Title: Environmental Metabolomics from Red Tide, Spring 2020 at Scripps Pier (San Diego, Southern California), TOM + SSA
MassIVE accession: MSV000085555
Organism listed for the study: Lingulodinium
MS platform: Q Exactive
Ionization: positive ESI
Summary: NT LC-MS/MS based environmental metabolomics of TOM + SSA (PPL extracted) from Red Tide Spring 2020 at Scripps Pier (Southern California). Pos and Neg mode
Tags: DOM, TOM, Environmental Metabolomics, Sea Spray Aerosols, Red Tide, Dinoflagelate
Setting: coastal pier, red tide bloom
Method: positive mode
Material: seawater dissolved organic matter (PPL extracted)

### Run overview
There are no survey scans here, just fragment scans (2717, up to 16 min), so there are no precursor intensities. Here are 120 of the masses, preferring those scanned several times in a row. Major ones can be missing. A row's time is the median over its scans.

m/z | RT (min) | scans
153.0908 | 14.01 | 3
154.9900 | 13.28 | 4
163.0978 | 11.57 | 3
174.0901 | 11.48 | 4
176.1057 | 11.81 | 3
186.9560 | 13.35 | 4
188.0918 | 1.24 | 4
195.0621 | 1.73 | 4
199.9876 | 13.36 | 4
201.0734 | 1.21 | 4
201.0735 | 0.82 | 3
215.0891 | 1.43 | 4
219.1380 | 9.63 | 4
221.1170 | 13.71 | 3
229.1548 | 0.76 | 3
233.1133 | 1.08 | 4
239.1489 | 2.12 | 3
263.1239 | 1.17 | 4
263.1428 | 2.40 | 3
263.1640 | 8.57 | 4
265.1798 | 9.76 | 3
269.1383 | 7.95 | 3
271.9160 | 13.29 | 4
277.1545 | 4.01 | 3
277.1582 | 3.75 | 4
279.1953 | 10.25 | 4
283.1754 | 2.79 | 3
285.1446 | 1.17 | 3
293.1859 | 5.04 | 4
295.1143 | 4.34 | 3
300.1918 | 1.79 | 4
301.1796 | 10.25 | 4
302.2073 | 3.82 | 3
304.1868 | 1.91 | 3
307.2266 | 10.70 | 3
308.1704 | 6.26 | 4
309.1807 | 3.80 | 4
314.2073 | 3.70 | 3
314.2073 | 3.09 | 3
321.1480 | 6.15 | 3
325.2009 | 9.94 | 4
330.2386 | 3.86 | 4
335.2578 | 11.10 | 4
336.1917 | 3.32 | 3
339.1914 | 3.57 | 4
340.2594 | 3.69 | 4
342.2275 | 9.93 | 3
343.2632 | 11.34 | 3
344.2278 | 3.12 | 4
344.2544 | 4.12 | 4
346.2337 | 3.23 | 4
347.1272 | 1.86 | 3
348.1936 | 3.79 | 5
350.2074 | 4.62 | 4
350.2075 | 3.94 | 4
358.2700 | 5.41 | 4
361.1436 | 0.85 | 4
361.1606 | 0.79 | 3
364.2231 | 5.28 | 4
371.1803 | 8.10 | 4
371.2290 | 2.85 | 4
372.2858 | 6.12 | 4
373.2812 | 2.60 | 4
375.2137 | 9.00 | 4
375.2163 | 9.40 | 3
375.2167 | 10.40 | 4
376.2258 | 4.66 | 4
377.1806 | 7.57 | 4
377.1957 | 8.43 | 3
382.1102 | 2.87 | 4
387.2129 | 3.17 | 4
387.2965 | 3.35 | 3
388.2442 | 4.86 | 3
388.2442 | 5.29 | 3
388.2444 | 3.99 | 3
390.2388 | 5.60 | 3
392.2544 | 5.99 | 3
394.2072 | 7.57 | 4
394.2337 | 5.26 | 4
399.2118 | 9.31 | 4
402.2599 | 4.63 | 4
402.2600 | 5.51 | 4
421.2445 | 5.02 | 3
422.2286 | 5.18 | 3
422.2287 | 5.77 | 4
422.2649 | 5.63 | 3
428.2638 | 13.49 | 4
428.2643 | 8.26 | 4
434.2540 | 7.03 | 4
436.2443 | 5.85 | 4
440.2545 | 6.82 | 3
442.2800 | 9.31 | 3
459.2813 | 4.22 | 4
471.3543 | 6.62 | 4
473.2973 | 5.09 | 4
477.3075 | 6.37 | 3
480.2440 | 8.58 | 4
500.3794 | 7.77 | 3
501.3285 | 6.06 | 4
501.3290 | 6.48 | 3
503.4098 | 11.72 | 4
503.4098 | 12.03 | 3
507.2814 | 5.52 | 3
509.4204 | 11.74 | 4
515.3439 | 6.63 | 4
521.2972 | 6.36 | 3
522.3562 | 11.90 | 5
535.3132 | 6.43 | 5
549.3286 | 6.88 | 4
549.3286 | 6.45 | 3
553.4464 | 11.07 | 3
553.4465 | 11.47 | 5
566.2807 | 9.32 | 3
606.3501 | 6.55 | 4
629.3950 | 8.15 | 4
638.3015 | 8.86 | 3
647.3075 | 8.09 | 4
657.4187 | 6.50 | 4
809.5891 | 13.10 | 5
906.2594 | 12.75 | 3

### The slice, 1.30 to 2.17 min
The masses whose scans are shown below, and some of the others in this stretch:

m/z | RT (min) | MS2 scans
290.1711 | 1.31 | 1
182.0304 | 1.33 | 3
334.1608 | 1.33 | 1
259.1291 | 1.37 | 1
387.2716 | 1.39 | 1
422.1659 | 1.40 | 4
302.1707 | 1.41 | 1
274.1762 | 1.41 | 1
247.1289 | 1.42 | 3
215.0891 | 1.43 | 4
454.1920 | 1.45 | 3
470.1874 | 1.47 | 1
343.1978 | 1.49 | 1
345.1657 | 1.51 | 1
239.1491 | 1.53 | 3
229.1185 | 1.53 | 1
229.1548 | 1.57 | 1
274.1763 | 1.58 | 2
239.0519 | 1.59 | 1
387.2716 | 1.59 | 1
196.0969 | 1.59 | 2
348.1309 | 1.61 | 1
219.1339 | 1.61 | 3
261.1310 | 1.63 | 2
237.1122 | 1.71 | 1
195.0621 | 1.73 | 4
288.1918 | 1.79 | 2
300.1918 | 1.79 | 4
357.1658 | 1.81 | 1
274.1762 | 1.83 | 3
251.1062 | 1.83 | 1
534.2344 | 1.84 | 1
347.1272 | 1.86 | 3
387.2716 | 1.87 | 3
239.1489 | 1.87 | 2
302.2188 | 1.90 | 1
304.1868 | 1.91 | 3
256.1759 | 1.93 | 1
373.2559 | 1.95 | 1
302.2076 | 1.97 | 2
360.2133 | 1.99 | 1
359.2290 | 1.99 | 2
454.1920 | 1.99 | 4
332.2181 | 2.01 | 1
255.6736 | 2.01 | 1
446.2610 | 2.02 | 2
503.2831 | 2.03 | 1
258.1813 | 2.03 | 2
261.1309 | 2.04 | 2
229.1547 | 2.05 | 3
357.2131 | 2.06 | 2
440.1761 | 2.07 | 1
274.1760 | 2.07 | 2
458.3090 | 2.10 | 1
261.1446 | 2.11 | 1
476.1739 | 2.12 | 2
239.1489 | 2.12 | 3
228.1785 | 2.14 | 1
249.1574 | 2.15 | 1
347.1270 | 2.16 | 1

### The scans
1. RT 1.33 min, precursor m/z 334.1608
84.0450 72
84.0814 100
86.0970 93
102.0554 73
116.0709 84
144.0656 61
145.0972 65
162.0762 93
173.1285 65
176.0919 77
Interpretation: Likely formula C13H23N3O7 ([M+H]+, ion C13H24N3O7+). Estimated probability 0.78.
Peak assignments: 84.0450 = C4H6NO+; 84.0814 = C5H10N+; 86.0970 = C5H12N+; 102.0554 = C4H8NO2+; 116.0709 = C5H10NO2+; 144.0656 = C6H10NO3+; 145.0972 = C6H13N2O2+; 162.0762 = C6H12NO4+; 173.1285 = C8H17N2O2+; 176.0919 = C7H14NO4+

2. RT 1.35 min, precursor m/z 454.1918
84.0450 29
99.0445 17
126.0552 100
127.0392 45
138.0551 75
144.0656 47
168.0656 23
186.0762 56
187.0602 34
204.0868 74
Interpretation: Composition C18H32NO12+; not identified further. Estimated probability 1.00. Likely class: Organooxygen compounds.
Peak assignments: 84.0450 = C4H6NO+; 99.0445 = C5H7O2+; 126.0552 = C6H8NO2+; 127.0392 = C6H7O3+; 138.0551 = C7H8NO2+; 144.0656 = C6H10NO3+; 168.0656 = C8H10NO3+; 186.0762 = C8H12NO4+; 187.0602 = C8H11O5+; 204.0868 = C8H14NO5+

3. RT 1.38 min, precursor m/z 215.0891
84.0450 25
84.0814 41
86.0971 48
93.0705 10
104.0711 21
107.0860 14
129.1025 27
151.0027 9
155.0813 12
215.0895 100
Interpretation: Low-mass fragments fit 155.0813 C7H11N2O2+, 104.0711 C4H10NO2+.

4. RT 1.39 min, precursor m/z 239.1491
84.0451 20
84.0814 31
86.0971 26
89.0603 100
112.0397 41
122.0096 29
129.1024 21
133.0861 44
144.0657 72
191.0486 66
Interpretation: Low-mass fragments fit 133.0861 C6H13O3+, 129.1024 C6H13N2O+, 112.0397 C5H6NO2+, 89.0603 C4H9O2+, 86.0971 C5H12N+. Commonly read as 133.0861 (polyethylene glycol unit), 89.0603 (polyethylene glycol unit), 86.0971 (leucine or isoleucine immonium), though other structures fit.

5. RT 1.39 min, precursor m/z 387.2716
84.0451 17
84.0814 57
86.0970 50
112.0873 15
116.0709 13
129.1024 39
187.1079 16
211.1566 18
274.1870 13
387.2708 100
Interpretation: Likely formula C17H34N6O4 ([M+H]+, ion C17H35N6O4+). Estimated probability 0.93.
Peak assignments: 84.0451 = C4H6NO+; 84.0814 = C5H10N+; 86.0970 = C5H12N+; 112.0873 = C5H10N3+; 116.0709 = C5H10NO2+; 129.1024 = C6H13N2O+; 187.1079 = C8H15N2O3+; 274.1870 = C11H24N5O3+; 387.2708 = precursor

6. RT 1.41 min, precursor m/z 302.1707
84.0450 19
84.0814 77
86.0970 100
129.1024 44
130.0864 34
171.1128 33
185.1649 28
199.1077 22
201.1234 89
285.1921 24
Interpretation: Best ion formula, uncertain: C13H24N3O5+. Estimated probability 0.58. Likely class: Carboxylic acids and derivatives.
Peak assignments: 84.0450 = C4H6NO+; 84.0814 = C5H10N+; 86.0970 = C5H12N+; 129.1024 = C6H13N2O+; 130.0864 = C6H12NO2+; 171.1128 = C8H15N2O2+; 185.1649 = C10H21N2O+; 199.1077 = C9H15N2O3+; 201.1234 = C9H17N2O3+

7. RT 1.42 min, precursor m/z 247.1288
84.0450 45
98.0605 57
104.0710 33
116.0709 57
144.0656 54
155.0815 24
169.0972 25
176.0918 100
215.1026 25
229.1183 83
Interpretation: Likely formula C10H18N2O5 ([M+H]+, ion C10H19N2O5+). Estimated probability 0.99. Likely class: Carboxylic acids and derivatives.
Peak assignments: 84.0450 = C4H6NO+; 98.0605 = C5H8NO+; 104.0710 = C4H10NO2+; 116.0709 = C5H10NO2+; 144.0656 = C6H10NO3+; 155.0815 = C7H11N2O2+ (loss of C3H8O3); 169.0972 = C8H13N2O2+ (loss of C2H6O3); 176.0918 = C7H14NO4+ (loss of C3H5NO); 215.1026 = C9H15N2O4+ (loss of CH4O); 229.1183 = C10H17N2O4+ (loss of H2O)

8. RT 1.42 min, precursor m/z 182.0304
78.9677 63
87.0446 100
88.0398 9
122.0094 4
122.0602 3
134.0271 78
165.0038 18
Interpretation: Likely formula C5H11NO2S2 ([M+H]+, ion C5H12NO2S2+). Estimated probability 0.99. Likely class: Carboxylic acids and derivatives.
Peak assignments: 78.9677 = CH3S2+; 87.0446 = C4H7O2+ (loss of CH5NS2); 88.0398 = C3H6NO2+ (loss of C2H6S2); 134.0271 = C4H8NO2S+ (loss of CH4S); 165.0038 = C5H9O2S2+ (loss of NH3)

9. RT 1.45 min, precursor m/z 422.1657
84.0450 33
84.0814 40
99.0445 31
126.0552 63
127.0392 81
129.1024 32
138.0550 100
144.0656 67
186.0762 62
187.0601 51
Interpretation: Composition C17H28NO11+; not identified further. Estimated probability 1.00. Likely class: Organooxygen compounds.
Peak assignments: 84.0450 = C4H6NO+; 84.0814 = C5H10N+; 99.0445 = C5H7O2+; 126.0552 = C6H8NO2+; 127.0392 = C6H7O3+; 138.0550 = C7H8NO2+; 144.0656 = C6H10NO3+; 186.0762 = C8H12NO4+; 187.0601 = C8H11O5+

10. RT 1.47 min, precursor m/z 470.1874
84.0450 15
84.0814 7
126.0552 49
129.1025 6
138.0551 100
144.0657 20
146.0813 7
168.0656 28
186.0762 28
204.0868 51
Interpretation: Composition C18H32NO13+; not identified further. Estimated probability 0.91. Likely class: Organooxygen compounds.
Peak assignments: 84.0450 = C4H6NO+; 84.0814 = C5H10N+; 126.0552 = C6H8NO2+; 138.0551 = C7H8NO2+; 144.0657 = C6H10NO3+; 146.0813 = C6H12NO3+; 168.0656 = C8H10NO3+; 186.0762 = C8H12NO4+; 204.0868 = C8H14NO5+

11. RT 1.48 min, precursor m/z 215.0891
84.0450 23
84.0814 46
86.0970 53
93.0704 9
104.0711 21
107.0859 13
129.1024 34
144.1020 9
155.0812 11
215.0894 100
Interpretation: Low-mass fragments fit 155.0812 C7H11N2O2+, 104.0711 C4H10NO2+, 84.0814 C5H10N+, 84.0450 C4H6NO+. Commonly read as 84.0814 (lysine or pipecolate immonium), 84.0450 (glutamate or glutamine fragment), though other structures fit.

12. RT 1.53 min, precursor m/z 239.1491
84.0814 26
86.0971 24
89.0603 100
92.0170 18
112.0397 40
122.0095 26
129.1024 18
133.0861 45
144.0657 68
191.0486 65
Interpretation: Low-mass fragments fit 133.0861 C6H13O3+, 129.1024 C6H13N2O+, 112.0397 C5H6NO2+, 89.0603 C4H9O2+, 86.0971 C5H12N+. Commonly read as 133.0861 (polyethylene glycol unit), 89.0603 (polyethylene glycol unit), 86.0971 (leucine or isoleucine immonium), though other structures fit.

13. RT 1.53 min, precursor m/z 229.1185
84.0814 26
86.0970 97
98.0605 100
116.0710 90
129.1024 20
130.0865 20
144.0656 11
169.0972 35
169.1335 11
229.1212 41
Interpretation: Best ion formula, uncertain: C10H17N2O4+. Estimated probability 0.82. Likely class: Carboxylic acids and derivatives.
Peak assignments: 84.0814 = C5H10N+; 86.0970 = C5H12N+; 98.0605 = C5H8NO+; 116.0710 = C5H10NO2+; 129.1024 = C6H13N2O+; 130.0865 = C6H12NO2+ (loss of C4H5NO2); 144.0656 = C6H10NO3+ (loss of C4H7NO); 169.0972 = C8H13N2O2+ (loss of C2H4O2); 229.1212 = precursor

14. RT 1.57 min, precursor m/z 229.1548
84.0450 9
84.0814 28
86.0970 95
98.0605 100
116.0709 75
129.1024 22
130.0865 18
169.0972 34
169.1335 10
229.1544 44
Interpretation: Likely formula C11H20N2O3 ([M+H]+, ion C11H21N2O3+). Estimated probability 0.91. Likely class: Carboxylic acids and derivatives.
Peak assignments: 84.0450 = C4H6NO+; 84.0814 = C5H10N+; 86.0970 = C5H12N+; 98.0605 = C5H8NO+; 116.0709 = C5H10NO2+; 129.1024 = C6H13N2O+; 130.0865 = C6H12NO2+ (loss of C5H9NO); 169.0972 = C8H13N2O2+ (loss of C3H8O); 169.1335 = C9H17N2O+ (loss of C2H4O2); 229.1544 = precursor
Possible structures for C11H20N2O3 [M+H]+ (probability): Pro-ile, CCC(C)C(NC(=O)C1CCCN1)C(=O)O, p=0.06; Leucylproline, CC(C)CC(N)C(=O)N1CCCC1C(=O)O, p=0.04; something else, p=0.90

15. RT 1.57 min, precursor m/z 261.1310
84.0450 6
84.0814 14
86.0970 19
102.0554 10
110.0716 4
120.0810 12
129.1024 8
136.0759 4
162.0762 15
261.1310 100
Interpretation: Low-mass fragments fit 136.0759 C8H10NO+, 129.1024 C6H13N2O+, 110.0716 C5H8N3+, 102.0554 C4H8NO2+, 86.0970 C5H12N+, 84.0814 C5H10N+, 84.0450 C4H6NO+. Commonly read as 136.0759 (tyrosine immonium), 110.0716 (histidine immonium), 86.0970 (leucine or isoleucine immonium), though other structures fit.

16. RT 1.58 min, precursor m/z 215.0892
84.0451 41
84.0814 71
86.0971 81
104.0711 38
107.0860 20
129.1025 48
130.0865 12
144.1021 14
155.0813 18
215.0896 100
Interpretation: Low-mass fragments fit 155.0813 C7H11N2O2+, 104.0711 C4H10NO2+.

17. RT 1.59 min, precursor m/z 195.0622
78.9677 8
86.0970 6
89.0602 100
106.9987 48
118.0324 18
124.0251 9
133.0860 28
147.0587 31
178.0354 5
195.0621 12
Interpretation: Likely formula C6H14N2OS2 ([M+H]+, ion C6H15N2OS2+). Some main peaks are unassigned, so the spectrum may be mixed.

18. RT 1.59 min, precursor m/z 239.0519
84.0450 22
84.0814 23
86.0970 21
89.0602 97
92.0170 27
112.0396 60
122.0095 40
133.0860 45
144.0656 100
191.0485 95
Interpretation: Likely formula C7H14N2O3S2 ([M+H]+, ion C7H15N2O3S2+). Estimated probability 0.93. Likely class: Carboxylic acids and derivatives.
Peak assignments: 84.0450 = C4H6NO+; 84.0814 = C5H10N+; 86.0970 = C5H12N+; 89.0602 = C4H9O2+; 92.0170 = C2H6NOS+; 112.0396 = C5H6NO2+; 122.0095 = C3H8NS2+; 133.0860 = C6H13O3+; 144.0656 = C6H10NO3+ (loss of CH5NS2); 191.0485 = C6H11N2O3S+ (loss of CH4S)
Possible structures for C7H14N2O3S2 [M+H]+ (probability): CSSCC(N)C(=O)NC(C)C(=O)O (in silico), p=0.08; COC(=O)CNC(=O)C(N)CSSC (in silico), p=0.04; something else, p=0.88

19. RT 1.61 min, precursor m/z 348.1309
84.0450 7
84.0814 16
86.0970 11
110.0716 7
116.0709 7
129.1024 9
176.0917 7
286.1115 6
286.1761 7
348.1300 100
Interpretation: Low-mass fragments fit 129.1024 C6H13N2O+, 116.0709 C5H10NO2+, 110.0716 C5H8N3+, 86.0970 C5H12N+, 84.0814 C5H10N+, 84.0450 C4H6NO+. Commonly read as 110.0716 (histidine immonium), 86.0970 (leucine or isoleucine immonium), 84.0814 (lysine or pipecolate immonium), though other structures fit.

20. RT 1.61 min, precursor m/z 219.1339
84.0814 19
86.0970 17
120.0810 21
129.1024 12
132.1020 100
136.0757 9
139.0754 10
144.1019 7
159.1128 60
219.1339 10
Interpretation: Composition C9H19N2O4+; not identified further. Estimated probability 1.00. Likely class: Carboxylic acids and derivatives.
Peak assignments: 84.0814 = C5H10N+; 86.0970 = C5H12N+; 129.1024 = C6H13N2O+ (loss of C3H6O3); 132.1020 = C6H14NO2+ (loss of C3H5NO2); 136.0757 = C8H10NO+; 139.0754 = C8H11O2+; 144.1019 = C7H14NO2+ (loss of C2H5NO2); 159.1128 = C7H15N2O2+ (loss of C2H4O2); 219.1339 = precursor

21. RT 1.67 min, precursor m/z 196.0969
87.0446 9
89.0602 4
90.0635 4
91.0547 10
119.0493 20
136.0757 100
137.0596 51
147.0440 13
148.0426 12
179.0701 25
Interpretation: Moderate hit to Tyrosine methyl ester, COC(=O)C(N)Cc1ccc(O)cc1; C10H13NO3 as [M+H]+. The formula is firmer than the structure. Belongs to Carboxylic acids and derivatives.
Peak assignments: 91.0547 = C7H7+; 119.0493 = C8H7O+ (loss of C2H7NO2); 136.0757 = C8H10NO+ (loss of C2H4O2); 137.0596 = C8H9O2+ (loss of C2H5NO); 147.0440 = C9H7O2+; 179.0701 = C10H11O3+ (loss of NH3)

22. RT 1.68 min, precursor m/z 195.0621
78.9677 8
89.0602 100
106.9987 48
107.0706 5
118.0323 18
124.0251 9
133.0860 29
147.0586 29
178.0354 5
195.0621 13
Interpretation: Likely formula C6H14N2OS2 ([M+H]+, ion C6H15N2OS2+). Some main peaks are unassigned, so the spectrum may be mixed.

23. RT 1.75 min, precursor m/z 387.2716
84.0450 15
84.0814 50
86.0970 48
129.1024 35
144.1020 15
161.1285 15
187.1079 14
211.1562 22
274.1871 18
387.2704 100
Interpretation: Tentatively isoleucylvalylarginine, CCC(C)C(N)C(=O)NC(C(=O)NC(CCCN=C(N)N)C(=O)O)C(C)C or a related isomer (C17H34N6O4, [M+H]+). Estimated probability 0.50. Likely class: Polypeptides.
Peak assignments: 84.0450 = C4H6NO+; 84.0814 = C5H10N+; 86.0970 = C5H12N+; 129.1024 = C6H13N2O+; 144.1020 = C7H14NO2+; 161.1285 = C7H17N2O2+; 187.1079 = C8H15N2O3+; 211.1562 = C10H19N4O+; 274.1871 = C11H24N5O3+; 387.2704 = precursor

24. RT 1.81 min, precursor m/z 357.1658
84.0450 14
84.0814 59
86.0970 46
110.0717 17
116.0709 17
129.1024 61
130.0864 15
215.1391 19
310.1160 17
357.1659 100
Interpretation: Best ion formula, uncertain: C16H25N2O7+. Estimated probability 0.54.
Peak assignments: 84.0450 = C4H6NO+; 84.0814 = C5H10N+; 86.0970 = C5H12N+; 116.0709 = C5H10NO2+; 129.1024 = C6H13N2O+; 130.0864 = C6H12NO2+; 215.1391 = C10H19N2O3+; 310.1160 = C14H18N2O6+•; 357.1659 = precursor

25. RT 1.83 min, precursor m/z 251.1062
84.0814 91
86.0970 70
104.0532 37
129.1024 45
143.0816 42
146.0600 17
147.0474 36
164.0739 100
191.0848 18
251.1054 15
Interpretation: Likely formula C9H18N2O4S ([M+H]+, ion C9H19N2O4S+). Estimated probability 0.95. Likely class: Carboxylic acids and derivatives.
Peak assignments: 84.0814 = C5H10N+; 86.0970 = C5H12N+; 104.0532 = C4H10NS+; 129.1024 = C6H13N2O+; 143.0816 = C6H11N2O2+; 146.0600 = C9H8NO+; 147.0474 = C6H11O2S+; 164.0739 = C6H14NO2S+ (loss of C3H5NO2); 191.0848 = C7H15N2O2S+ (loss of C2H4O2); 251.1054 = precursor
Possible structures for C9H18N2O4S [M+H]+ (probability): COC(=O)C(CCSC)NC(=O)C(N)CO (in silico), p=0.19; something else, p=0.81

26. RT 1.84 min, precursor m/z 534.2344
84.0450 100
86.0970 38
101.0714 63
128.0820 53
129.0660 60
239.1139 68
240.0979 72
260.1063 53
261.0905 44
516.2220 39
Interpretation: Likely formula C20H35N7O8S ([M+H]+, ion C20H36N7O8S+). Estimated probability 0.95. Likely class: Polypeptides.
Peak assignments: 84.0450 = C4H6NO+; 86.0970 = C5H12N+; 101.0714 = C4H9N2O+; 128.0820 = C5H10N3O+; 129.0660 = C5H9N2O2+; 239.1139 = C10H15N4O3+; 240.0979 = C10H14N3O4+
Possible structures for C20H35N7O8S [M+H]+ (probability): CSCCC(NC(=O)C(CCC(N)=O)NC(=O)C(CCC(N)=O)NC(=O)C(N)CCC(N)=O)C(=O)O (in silico), p=0.19; something else, p=0.81

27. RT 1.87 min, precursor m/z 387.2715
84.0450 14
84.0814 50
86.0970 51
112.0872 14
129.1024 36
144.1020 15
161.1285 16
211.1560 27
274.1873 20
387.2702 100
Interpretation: Likely formula C17H34N6O4 ([M+H]+, ion C17H35N6O4+). Estimated probability 0.91.
Peak assignments: 84.0450 = C4H6NO+; 84.0814 = C5H10N+; 86.0970 = C5H12N+; 112.0872 = C5H10N3+; 129.1024 = C6H13N2O+; 144.1020 = C7H14NO2+; 161.1285 = C7H17N2O2+; 211.1560 = C10H19N4O+; 274.1873 = C11H24N5O3+; 387.2702 = precursor

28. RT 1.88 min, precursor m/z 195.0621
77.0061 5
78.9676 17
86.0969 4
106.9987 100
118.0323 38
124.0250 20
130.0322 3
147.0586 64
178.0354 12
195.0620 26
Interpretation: Likely formula C6H14N2OS2 ([M+H]+, ion C6H15N2OS2+). Estimated probability 0.99.
Peak assignments: 77.0061 = C2H5OS+; 78.9676 = CH3S2+; 106.9987 = C3H7S2+ (loss of C3H8N2O); 118.0323 = C4H8NOS+ (loss of C2H7NS); 124.0250 = C3H10NS2+ (loss of C3H5NO); 147.0586 = C5H11N2OS+ (loss of CH4S); 178.0354 = C6H12NOS2+ (loss of NH3); 195.0620 = precursor

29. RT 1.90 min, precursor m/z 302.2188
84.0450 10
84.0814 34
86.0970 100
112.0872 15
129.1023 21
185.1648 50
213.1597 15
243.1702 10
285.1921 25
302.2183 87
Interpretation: Likely formula C13H27N5O3 ([M+H]+, ion C13H28N5O3+). Estimated probability 0.93. Likely class: Carboxylic acids and derivatives.
Peak assignments: 84.0450 = C4H6NO+; 84.0814 = C5H10N+; 86.0970 = C5H12N+; 112.0872 = C5H10N3+; 129.1023 = C6H13N2O+; 185.1648 = C10H21N2O+; 213.1597 = C11H21N2O2+ (loss of C2H7N3O); 243.1702 = C12H23N2O3+ (loss of CH5N3); 285.1921 = C13H25N4O3+ (loss of NH3); 302.2183 = precursor

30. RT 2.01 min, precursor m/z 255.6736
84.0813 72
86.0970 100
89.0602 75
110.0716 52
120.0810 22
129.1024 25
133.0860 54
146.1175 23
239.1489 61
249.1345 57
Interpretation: Unassigned.

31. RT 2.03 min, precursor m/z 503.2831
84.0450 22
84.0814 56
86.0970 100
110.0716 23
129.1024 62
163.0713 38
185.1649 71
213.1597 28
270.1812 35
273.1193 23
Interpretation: Likely formula C21H38N6O8 ([M+H]+, ion C21H39N6O8+). Estimated probability 0.90. Likely class: Polypeptides. This scan alone may not settle the call.
Peak assignments: 84.0450 = C4H6NO+; 84.0814 = C5H10N+; 86.0970 = C5H12N+; 110.0716 = C5H8N3+; 129.1024 = C6H13N2O+; 163.0713 = C5H11N2O4+; 185.1649 = C10H21N2O+; 213.1597 = C11H21N2O2+; 270.1812 = C13H24N3O3+; 273.1193 = C10H17N4O5+

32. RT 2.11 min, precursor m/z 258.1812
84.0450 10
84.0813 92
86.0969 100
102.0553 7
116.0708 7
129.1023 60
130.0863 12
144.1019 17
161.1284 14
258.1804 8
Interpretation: Likely formula C12H23N3O3 ([M+H]+, ion C12H24N3O3+). Estimated probability 0.85. Likely class: Carboxylic acids and derivatives.
Peak assignments: 84.0450 = C4H6NO+; 84.0813 = C5H10N+; 86.0969 = C5H12N+; 102.0553 = C4H8NO2+; 116.0708 = C5H10NO2+; 129.1023 = C6H13N2O+; 130.0863 = C6H12NO2+; 144.1019 = C7H14NO2+; 161.1284 = C7H17N2O2+ (loss of C5H7NO); 258.1804 = precursor
Possible structures for C12H23N3O3 [M+H]+ (probability): 6-amino-2-[[(2S)-piperidine-2-carbonyl]amino]hexanoic acid, NCCCCC(NC(=O)C1CCCCN1)C(=O)O, p=0.10; something else, p=0.90

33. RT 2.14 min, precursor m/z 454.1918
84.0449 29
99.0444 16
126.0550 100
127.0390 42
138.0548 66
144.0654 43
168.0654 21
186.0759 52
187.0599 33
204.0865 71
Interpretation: Composition C18H32NO12+; not identified further. Estimated probability 1.00. Likely class: Organooxygen compounds.
Peak assignments: 84.0449 = C4H6NO+; 99.0444 = C5H7O2+; 126.0550 = C6H8NO2+; 127.0390 = C6H7O3+; 138.0548 = C7H8NO2+; 144.0654 = C6H10NO3+; 168.0654 = C8H10NO3+; 186.0759 = C8H12NO4+; 187.0599 = C8H11O5+; 204.0865 = C8H14NO5+

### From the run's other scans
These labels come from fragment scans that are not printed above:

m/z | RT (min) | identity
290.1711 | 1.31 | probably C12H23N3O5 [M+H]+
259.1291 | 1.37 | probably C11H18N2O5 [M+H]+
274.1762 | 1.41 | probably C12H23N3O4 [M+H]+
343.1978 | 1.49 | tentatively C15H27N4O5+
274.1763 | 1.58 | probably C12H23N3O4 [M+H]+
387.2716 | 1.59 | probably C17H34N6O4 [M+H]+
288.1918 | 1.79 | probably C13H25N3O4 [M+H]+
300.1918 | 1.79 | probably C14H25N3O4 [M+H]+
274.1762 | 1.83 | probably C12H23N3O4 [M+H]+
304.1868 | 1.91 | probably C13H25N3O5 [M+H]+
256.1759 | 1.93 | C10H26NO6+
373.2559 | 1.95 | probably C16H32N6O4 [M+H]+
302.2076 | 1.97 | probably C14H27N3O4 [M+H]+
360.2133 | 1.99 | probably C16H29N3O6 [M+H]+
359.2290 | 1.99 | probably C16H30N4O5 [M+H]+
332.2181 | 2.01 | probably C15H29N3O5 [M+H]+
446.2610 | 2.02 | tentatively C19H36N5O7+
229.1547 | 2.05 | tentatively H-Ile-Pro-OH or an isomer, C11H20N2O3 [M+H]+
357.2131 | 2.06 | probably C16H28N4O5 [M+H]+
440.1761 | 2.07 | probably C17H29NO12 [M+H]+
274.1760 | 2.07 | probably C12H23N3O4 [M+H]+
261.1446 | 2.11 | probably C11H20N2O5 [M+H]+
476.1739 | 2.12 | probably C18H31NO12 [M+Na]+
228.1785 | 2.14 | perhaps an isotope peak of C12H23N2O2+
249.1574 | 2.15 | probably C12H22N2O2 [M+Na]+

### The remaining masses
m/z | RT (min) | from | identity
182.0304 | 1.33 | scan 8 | probably C5H11NO2S2 [M+H]+
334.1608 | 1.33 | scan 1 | probably C13H23N3O7 [M+H]+
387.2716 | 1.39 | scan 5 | probably C17H34N6O4 [M+H]+
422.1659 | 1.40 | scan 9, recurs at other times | C17H28NO11+ (perhaps background, or a peak's tail)
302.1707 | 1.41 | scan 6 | tentatively C13H24N3O5+
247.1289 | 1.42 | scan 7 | probably C10H18N2O5 [M+H]+
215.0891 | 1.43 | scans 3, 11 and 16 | no label
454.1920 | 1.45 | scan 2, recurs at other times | C18H32NO12+ (perhaps background, or a peak's tail)
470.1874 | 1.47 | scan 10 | C18H32NO13+
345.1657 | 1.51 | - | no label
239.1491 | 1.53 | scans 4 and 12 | no label
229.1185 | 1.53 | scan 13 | tentatively C10H17N2O4+
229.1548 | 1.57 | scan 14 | probably C11H20N2O3 [M+H]+
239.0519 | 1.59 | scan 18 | probably C7H14N2O3S2 [M+H]+
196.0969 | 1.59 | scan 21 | tentatively Tyrosine methyl ester or an isomer, C10H13NO3 [M+H]+
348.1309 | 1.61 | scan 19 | no label
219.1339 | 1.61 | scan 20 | C9H19N2O4+
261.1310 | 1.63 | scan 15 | no label
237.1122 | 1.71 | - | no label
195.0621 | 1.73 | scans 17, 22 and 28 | probably C6H14N2OS2 [M+H]+ (the spectrum may be mixed)
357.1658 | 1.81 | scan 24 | tentatively C16H25N2O7+
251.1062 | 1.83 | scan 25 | probably C9H18N2O4S [M+H]+
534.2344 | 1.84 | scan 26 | probably C20H35N7O8S [M+H]+
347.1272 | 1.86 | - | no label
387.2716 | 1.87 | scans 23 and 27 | tentatively isoleucylvalylarginine or an isomer, C17H34N6O4 [M+H]+
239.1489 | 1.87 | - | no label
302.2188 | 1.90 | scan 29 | probably C13H27N5O3 [M+H]+
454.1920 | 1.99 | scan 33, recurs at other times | C18H32NO12+ (perhaps background, or a peak's tail)
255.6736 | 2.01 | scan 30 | no label
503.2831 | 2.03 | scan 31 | probably C21H38N6O8 [M+H]+
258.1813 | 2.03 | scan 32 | probably C12H23N3O3 [M+H]+
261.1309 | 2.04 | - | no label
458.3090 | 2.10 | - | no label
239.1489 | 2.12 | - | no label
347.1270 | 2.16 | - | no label